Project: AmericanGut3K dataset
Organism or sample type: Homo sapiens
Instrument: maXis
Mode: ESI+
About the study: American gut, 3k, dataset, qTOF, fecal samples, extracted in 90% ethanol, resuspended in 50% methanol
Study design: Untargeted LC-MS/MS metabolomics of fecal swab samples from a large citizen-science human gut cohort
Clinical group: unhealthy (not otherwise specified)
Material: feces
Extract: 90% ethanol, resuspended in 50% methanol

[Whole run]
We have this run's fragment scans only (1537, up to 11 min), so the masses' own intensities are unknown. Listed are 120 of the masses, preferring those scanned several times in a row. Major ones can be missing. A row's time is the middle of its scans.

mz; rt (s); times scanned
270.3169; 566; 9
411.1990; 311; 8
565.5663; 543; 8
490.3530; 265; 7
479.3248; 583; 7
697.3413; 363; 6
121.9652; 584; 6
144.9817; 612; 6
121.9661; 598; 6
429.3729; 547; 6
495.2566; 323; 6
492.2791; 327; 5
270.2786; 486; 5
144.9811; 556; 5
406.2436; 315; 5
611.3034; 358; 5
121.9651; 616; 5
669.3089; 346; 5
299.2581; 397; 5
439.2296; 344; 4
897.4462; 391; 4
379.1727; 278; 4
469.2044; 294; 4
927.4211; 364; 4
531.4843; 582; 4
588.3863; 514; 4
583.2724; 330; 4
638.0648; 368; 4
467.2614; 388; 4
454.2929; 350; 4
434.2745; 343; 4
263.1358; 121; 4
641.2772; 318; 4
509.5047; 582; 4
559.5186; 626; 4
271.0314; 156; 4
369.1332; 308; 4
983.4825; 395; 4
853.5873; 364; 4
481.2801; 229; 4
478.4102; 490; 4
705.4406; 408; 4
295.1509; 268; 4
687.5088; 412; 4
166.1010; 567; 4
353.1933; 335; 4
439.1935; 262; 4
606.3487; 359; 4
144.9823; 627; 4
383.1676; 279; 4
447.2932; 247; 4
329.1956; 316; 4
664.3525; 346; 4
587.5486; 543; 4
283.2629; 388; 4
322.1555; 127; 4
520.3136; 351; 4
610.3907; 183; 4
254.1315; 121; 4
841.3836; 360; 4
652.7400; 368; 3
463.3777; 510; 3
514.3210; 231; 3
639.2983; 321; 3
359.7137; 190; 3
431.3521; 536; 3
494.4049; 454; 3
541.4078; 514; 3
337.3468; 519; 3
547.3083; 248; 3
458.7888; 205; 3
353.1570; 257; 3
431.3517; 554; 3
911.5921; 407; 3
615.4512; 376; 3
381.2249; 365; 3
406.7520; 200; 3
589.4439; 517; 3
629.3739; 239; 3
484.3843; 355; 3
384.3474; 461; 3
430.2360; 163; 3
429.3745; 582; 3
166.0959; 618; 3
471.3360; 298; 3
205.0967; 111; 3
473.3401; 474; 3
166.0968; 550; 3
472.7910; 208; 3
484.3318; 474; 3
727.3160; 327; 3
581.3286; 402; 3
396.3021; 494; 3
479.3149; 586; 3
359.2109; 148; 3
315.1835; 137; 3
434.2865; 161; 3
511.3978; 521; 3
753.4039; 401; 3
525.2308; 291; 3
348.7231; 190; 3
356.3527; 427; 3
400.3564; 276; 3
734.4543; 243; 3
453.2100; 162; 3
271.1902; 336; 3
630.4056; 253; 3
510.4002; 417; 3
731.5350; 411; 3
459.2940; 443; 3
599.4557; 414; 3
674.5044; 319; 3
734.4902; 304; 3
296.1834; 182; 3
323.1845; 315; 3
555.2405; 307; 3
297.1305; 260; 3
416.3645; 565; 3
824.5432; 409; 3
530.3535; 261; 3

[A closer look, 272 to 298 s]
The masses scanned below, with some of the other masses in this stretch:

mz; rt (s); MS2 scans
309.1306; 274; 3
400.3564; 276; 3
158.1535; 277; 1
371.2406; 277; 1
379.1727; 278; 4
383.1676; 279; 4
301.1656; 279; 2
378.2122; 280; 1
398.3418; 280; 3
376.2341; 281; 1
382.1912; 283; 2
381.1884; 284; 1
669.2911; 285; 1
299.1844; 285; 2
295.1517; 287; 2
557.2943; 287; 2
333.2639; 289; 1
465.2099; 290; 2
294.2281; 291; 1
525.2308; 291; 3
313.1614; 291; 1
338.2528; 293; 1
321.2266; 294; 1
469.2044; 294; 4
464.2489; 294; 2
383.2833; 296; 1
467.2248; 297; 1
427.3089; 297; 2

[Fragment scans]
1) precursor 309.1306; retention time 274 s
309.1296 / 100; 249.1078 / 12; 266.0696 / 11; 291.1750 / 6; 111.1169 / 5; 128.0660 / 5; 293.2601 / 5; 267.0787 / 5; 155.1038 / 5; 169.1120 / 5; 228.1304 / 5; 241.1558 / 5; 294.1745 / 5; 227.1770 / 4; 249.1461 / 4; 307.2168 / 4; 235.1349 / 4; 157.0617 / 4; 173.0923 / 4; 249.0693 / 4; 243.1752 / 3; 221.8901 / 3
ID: Best ion formula, uncertain: C14H22NaO6+. A better scan would help confirm this.

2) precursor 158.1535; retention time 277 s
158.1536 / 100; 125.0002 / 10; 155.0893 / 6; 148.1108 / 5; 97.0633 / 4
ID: Best ion formula, uncertain: C9H20NO+.

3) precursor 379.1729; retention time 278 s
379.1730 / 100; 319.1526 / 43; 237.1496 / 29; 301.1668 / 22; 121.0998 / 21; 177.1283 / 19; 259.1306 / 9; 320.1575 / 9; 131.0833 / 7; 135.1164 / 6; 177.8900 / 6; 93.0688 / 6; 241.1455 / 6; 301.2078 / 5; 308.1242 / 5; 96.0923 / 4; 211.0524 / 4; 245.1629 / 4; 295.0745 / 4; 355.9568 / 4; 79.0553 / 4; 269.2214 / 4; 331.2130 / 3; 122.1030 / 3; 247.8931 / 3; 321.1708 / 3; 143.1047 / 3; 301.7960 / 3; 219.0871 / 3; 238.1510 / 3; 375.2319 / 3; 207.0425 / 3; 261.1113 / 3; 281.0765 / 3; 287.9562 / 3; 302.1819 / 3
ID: The ion is C20H27O7+. A better scan would help confirm this.

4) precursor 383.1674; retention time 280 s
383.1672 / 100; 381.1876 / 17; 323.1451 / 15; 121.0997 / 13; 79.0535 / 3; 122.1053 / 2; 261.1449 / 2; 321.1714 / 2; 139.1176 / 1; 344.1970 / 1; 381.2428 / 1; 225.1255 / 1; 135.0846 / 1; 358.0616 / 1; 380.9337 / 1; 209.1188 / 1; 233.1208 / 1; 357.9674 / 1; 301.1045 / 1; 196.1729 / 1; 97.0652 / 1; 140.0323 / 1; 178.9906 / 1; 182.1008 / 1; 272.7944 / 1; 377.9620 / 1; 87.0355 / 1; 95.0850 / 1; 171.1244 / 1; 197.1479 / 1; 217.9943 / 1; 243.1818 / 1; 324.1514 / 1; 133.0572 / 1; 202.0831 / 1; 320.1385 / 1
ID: Best ion formula, uncertain: C17H28NaO8+. A better scan would help confirm this.

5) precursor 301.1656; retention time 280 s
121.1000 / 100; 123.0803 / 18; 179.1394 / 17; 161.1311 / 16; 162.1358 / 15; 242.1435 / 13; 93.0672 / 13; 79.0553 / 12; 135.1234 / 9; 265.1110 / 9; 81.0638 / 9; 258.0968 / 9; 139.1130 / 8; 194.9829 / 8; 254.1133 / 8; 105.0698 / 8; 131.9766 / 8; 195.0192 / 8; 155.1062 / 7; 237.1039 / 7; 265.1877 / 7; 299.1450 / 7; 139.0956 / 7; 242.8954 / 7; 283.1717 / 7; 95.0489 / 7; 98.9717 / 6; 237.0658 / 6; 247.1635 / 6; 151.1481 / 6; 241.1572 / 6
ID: Best ion formula, uncertain: C15H25O6+. A better scan would help confirm this. (p = 0.87).
Annotated peaks:
  m/z 155.1062 C9H15O2+
  m/z 151.1481 C11H19+
  m/z 123.0803 C8H11O+
  m/z 121.1000 C9H13+
  m/z 105.0698 C8H9+
  m/z 95.0489 C6H7O+

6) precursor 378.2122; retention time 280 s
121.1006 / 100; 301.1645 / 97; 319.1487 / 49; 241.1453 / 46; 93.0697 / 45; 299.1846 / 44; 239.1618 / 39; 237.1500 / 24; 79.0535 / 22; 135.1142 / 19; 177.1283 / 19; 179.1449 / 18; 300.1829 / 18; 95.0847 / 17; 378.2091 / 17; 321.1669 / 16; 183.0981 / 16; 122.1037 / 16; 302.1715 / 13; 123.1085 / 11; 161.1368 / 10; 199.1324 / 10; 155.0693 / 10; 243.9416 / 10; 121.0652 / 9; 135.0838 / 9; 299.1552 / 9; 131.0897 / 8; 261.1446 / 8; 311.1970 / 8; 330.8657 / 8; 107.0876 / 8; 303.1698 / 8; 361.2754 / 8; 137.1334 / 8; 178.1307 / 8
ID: Best ion formula, uncertain: C17H32NO8+. A better scan would help confirm this. (p = 0.82).
Annotated peaks:
  m/z 378.2091 precursor
  m/z 301.1645 C15H25O6+ (C2H7NO2 lost)
  m/z 299.1846 C16H27O5+ (CH5NO3 lost)
  m/z 241.1453 C16H19NO+•
  m/z 199.1324 C11H19O3+
  m/z 155.0693 C8H11O3+
  m/z 121.1006 C9H13+
  m/z 121.0652 C8H9O+
  m/z 95.0847 C7H11+
  m/z 93.0697 C7H9+
  m/z 79.0535 C6H7+

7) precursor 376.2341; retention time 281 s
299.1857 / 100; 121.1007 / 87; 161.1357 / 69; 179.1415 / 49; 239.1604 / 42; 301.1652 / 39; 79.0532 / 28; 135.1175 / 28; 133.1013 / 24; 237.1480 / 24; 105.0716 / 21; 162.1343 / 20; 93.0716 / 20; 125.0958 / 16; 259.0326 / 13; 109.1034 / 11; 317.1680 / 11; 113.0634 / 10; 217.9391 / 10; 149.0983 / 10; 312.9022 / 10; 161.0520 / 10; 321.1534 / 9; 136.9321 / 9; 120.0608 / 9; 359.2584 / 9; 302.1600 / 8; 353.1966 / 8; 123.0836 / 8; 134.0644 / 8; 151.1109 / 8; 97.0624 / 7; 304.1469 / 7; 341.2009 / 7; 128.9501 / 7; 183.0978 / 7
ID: Likely formula C18H30O7 ([M+NH4]+, ion C18H34NO7+). A better scan would help confirm this. (p = 0.89).
Annotated peaks:
  m/z 302.1600 C14H24NO6+ (C4H10O lost)
  m/z 301.1652 C15H25O6+ (C3H9NO lost)
  m/z 299.1857 C16H27O5+ (C2H7NO2 lost)
  m/z 179.1415 C12H19O+
  m/z 151.1109 C10H15O+
  m/z 135.1175 C10H15+
  m/z 133.1013 C10H13+
  m/z 125.0958 C8H13O+
  m/z 121.1007 C9H13+
  m/z 79.0532 C6H7+

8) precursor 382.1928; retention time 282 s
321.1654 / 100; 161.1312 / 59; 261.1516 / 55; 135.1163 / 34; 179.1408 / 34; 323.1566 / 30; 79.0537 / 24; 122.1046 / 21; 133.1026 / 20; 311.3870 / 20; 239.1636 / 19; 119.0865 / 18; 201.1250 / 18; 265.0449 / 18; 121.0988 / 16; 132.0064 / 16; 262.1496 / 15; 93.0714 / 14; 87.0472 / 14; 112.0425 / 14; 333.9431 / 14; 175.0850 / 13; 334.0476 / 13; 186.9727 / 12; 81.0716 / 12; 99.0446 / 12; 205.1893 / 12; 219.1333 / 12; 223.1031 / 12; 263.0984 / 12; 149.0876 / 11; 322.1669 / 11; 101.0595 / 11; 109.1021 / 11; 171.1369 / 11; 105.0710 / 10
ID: Best ion formula, uncertain: C22H25FN3O2+. (p = 0.69).
Possible structures for C22H24FN3O2 [M+H]+ (probability):
  O=C(c1ccc(F)cc1)C1CCN(CCCn2c(=O)[nH]c3ccccc32)CC1 (0.24)
  none of these (0.76)
Annotated peaks:
  m/z 323.1566 C20H20FN2O+ (C2H5NO lost)
  m/z 263.0984 C17H12FN2+
  m/z 239.1636 C12H21N3O2+•
  m/z 201.1250 C12H15N3+•
  m/z 179.1408 C10H17N3+•
  m/z 171.1369 C10H19O2+
  m/z 161.1312 C12H17+
  m/z 135.1163 C10H15+
  m/z 133.1026 C7H14FO+
  m/z 119.0865 C6H12FO+
  m/z 112.0425 C5H5FN2+•
  m/z 105.0710 C5H10FO+
  m/z 101.0595 C5H9O2+
  m/z 99.0446 C5H7O2+
  m/z 93.0714 C4H10FO+
  m/z 79.0537 C6H7+

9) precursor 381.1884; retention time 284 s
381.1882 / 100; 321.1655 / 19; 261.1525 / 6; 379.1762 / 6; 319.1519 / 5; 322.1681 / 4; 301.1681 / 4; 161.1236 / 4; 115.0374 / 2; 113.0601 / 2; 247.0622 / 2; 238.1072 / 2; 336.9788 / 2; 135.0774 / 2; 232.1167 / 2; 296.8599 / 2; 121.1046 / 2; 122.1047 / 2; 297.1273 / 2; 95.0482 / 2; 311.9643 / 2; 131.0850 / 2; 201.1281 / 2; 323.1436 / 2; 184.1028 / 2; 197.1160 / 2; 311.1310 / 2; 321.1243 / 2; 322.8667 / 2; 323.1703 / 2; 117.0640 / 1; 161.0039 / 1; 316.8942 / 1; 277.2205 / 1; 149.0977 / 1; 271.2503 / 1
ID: Comes out with scan 7, and together they fit one molecule, C18H30O7, as [M+NH4]+ there and [M+Na]+ here. So this ion is probably C18H30NaO7+.

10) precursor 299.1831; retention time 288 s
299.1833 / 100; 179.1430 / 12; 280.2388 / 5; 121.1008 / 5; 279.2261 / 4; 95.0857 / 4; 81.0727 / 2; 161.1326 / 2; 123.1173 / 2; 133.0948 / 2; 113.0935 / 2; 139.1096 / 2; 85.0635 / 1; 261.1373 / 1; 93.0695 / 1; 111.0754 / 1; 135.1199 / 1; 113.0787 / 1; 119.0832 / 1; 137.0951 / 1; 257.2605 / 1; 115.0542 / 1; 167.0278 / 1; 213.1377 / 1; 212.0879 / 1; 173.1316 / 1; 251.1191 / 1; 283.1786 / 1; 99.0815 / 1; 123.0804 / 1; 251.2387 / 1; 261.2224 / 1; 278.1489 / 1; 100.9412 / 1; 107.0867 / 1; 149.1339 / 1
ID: Best ion formula, uncertain: C16H27O5+. A better scan would help confirm this. (p = 0.82).
Possible structures for C16H26O5 [M+H]+ (probability):
  Artemether, COC1OC2OC3(C)CCC4C(C)CCC(C1C)C24OO3 (0.23)
  COC1OC(OC(C)=O)C23OCCC2C(C)CCC3C1C (0.13)
  CCCCC1C(=O)OC2OC(C)(C)OOC23CCCCC13 (0.04)
  none of these (0.60)
Annotated peaks:
  m/z 299.1833 precursor
  m/z 179.1430 C12H19O+
  m/z 173.1316 C13H17+
  m/z 161.1326 C12H17+
  m/z 137.0951 C9H13O+
  m/z 123.1173 C9H15+
  m/z 123.0804 C8H11O+
  m/z 121.1008 C9H13+
  m/z 115.0542 C9H7+
  m/z 95.0857 C7H11+
  m/z 93.0695 C7H9+

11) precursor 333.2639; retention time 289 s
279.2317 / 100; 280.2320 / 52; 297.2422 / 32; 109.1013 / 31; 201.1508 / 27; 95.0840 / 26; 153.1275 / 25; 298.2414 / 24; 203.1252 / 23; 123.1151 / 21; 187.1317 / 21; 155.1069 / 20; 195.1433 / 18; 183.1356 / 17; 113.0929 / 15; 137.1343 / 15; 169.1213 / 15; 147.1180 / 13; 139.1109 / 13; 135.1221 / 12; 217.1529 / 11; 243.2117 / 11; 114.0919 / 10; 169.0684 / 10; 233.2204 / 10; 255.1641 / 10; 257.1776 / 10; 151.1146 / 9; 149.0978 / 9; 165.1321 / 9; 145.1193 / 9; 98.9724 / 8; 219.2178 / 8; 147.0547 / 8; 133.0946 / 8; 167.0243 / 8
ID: Best ion formula, uncertain: C18H37O5+.

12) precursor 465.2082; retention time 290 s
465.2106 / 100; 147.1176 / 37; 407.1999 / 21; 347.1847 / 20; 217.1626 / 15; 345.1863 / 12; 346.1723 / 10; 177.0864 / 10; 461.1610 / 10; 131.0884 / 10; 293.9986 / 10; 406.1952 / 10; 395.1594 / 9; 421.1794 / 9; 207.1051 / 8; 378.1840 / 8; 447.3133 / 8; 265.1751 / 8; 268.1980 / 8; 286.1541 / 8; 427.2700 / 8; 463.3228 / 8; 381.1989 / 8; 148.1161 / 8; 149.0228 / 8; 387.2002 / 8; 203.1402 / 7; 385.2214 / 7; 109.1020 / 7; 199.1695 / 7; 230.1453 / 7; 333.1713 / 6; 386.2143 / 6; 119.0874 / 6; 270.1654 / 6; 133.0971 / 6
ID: Best ion formula, uncertain: C22H34NaO9+. A better scan would help confirm this.

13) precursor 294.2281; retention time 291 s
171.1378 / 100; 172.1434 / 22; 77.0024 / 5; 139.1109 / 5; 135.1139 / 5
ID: Best ion formula, uncertain: C14H32NO5+. This ion alone may not settle the call. Some main peaks are unassigned, so the spectrum may be mixed.

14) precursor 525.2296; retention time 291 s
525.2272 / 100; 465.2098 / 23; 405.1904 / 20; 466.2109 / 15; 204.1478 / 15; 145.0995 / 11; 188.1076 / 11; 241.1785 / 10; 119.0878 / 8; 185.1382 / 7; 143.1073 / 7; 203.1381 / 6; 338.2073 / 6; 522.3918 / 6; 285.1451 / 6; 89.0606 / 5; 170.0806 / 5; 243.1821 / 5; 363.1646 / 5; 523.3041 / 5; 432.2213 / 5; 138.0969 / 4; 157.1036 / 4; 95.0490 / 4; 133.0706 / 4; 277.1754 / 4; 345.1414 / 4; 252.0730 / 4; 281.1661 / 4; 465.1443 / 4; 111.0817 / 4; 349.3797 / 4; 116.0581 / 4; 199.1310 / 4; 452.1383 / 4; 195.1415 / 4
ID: Best ion formula, uncertain: C24H38NaO11+. A better scan would help confirm this.

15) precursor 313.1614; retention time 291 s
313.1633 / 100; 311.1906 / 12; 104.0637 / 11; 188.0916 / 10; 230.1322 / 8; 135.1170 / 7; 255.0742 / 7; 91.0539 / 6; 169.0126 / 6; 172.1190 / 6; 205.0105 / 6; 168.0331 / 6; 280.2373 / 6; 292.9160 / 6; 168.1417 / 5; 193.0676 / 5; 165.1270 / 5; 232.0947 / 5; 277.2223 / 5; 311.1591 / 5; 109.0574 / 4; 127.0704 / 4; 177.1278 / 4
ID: Best ion formula, uncertain: C14H26NaO6+. A better scan would help confirm this.

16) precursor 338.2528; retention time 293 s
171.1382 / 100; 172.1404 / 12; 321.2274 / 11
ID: Likely 2-[2-[2-(2-hydroxyethoxy)ethoxy]ethoxy]ethyl octanoate, CCCCCCCC(=O)OCCOCCOCCOCCO (C16H32O6, [M+NH4]+). (p = 0.70).
Possible structures for C16H32O6 [M+NH4]+ (probability):
  2-[2-[2-(2-hydroxyethoxy)ethoxy]ethoxy]ethyl octanoate, CCCCCCCC(=O)OCCOCCOCCOCCO (0.70)
  CCCCC(CC)C(=O)OCCOCCOCCOCCO (0.04)
  none of these (0.26)
Annotated peaks:
  m/z 321.2274 C16H33O6+ (NH3 lost)
  m/z 171.1382 C10H19O2+ from *CCOC(=O)CCCCCCC

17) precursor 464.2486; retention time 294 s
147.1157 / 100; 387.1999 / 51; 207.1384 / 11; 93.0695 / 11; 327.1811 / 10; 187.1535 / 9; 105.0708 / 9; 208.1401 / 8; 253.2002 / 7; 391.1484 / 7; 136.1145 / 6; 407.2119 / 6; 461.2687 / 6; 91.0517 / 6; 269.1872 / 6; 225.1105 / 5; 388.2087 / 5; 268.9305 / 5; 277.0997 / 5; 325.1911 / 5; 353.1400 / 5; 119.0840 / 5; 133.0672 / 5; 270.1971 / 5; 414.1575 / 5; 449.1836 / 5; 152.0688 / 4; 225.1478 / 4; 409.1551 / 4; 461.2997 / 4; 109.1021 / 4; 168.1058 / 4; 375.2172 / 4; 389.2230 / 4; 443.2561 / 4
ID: Best ion formula, uncertain: C21H38NO10+. A better scan would help confirm this. (p = 0.81).
Annotated peaks:
  m/z 387.1999 C19H31O8+ (C2H7NO2 lost)
  m/z 327.1811 C17H27O6+
  m/z 225.1478 C13H21O3+
  m/z 225.1105 C12H17O4+
  m/z 207.1384 C13H19O2+
  m/z 147.1157 C11H15+
  m/z 93.0695 C7H9+

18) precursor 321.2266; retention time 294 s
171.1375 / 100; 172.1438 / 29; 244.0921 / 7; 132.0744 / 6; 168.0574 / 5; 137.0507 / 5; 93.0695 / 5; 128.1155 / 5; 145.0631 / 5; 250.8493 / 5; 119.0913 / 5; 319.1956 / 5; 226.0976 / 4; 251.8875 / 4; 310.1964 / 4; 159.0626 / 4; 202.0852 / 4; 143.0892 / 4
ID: Appears at about the same time as scan 16, and the two masses fit one molecule, C16H32O6, as [M+NH4]+ there and [M+H]+ here. Likely 2-[2-[2-(2-hydroxyethoxy)ethoxy]ethoxy]ethyl octanoate, CCCCCCCC(=O)OCCOCCOCCOCCO (C16H32O6, [M+H]+). A better scan would help confirm this. (p = 0.73).
Possible structures for C16H32O6 [M+H]+ (probability):
  2-[2-[2-(2-hydroxyethoxy)ethoxy]ethoxy]ethyl octanoate, CCCCCCCC(=O)OCCOCCOCCOCCO (0.73)
  none of these (0.27)
Annotated peaks:
  m/z 171.1375 C10H19O2+ from *CCOC(=O)CCCCCCC
  m/z 93.0695 C7H9+

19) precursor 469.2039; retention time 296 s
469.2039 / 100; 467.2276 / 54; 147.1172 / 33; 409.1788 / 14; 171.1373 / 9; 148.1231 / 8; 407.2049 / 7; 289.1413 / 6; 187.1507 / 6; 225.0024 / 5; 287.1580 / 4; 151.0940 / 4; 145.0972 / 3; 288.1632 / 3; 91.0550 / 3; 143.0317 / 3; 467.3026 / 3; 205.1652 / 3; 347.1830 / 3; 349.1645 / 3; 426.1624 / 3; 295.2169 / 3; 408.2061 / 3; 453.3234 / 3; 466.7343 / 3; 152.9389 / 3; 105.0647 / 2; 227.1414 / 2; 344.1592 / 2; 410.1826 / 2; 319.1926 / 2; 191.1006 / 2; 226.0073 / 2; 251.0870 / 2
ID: Best ion formula, uncertain: C21H34NaO10+. A better scan would help confirm this.

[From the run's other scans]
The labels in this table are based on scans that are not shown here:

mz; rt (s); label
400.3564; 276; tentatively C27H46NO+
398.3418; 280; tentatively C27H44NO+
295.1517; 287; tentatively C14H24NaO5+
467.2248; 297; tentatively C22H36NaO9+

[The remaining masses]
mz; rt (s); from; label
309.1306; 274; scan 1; tentatively C14H22NaO6+
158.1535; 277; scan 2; tentatively C9H20NO+
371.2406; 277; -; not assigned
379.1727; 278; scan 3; probably C20H27O7+
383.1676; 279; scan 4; tentatively C17H28NaO8+
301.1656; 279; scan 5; tentatively C15H25O6+
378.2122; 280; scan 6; tentatively C17H32NO8+
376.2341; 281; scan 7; probably C18H30O7 [M+NH4]+
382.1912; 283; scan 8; tentatively C22H25FN3O2+
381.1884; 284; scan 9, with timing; probably [M+Na]+ of the molecule that gives 376.2341 (C18H30O7)
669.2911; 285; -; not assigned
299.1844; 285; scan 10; tentatively C16H27O5+
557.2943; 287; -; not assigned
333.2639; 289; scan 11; tentatively C18H37O5+
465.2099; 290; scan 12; tentatively C22H34NaO9+
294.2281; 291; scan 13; tentatively C14H32NO5+ (the spectrum may be mixed)
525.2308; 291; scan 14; tentatively C24H38NaO11+
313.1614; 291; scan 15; tentatively C14H26NaO6+
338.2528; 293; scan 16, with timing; probably [M+NH4]+ of the molecule that gives 321.2266 (C16H32O6), usually a lab contaminant
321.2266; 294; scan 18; likely 2-[2-[2-(2-hydroxyethoxy)ethoxy]ethoxy]ethyl octanoate, C16H32O6 [M+H]+, usually a lab contaminant
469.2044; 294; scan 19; tentatively C21H34NaO10+
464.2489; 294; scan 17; tentatively C21H38NO10+
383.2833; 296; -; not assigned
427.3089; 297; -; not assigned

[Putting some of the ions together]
- At 281 s, 2 masses probably come from one molecule, C18H30O7: 376.2341 [M+NH4]+ and 381.1884 [M+Na]+.
- At 294 s, 2 masses probably come from one molecule, likely 2-[2-[2-(2-hydroxyethoxy)ethoxy]ethoxy]ethyl octanoate (C16H32O6), usually a lab contaminant: 321.2266 [M+H]+ and 338.2528 [M+NH4]+.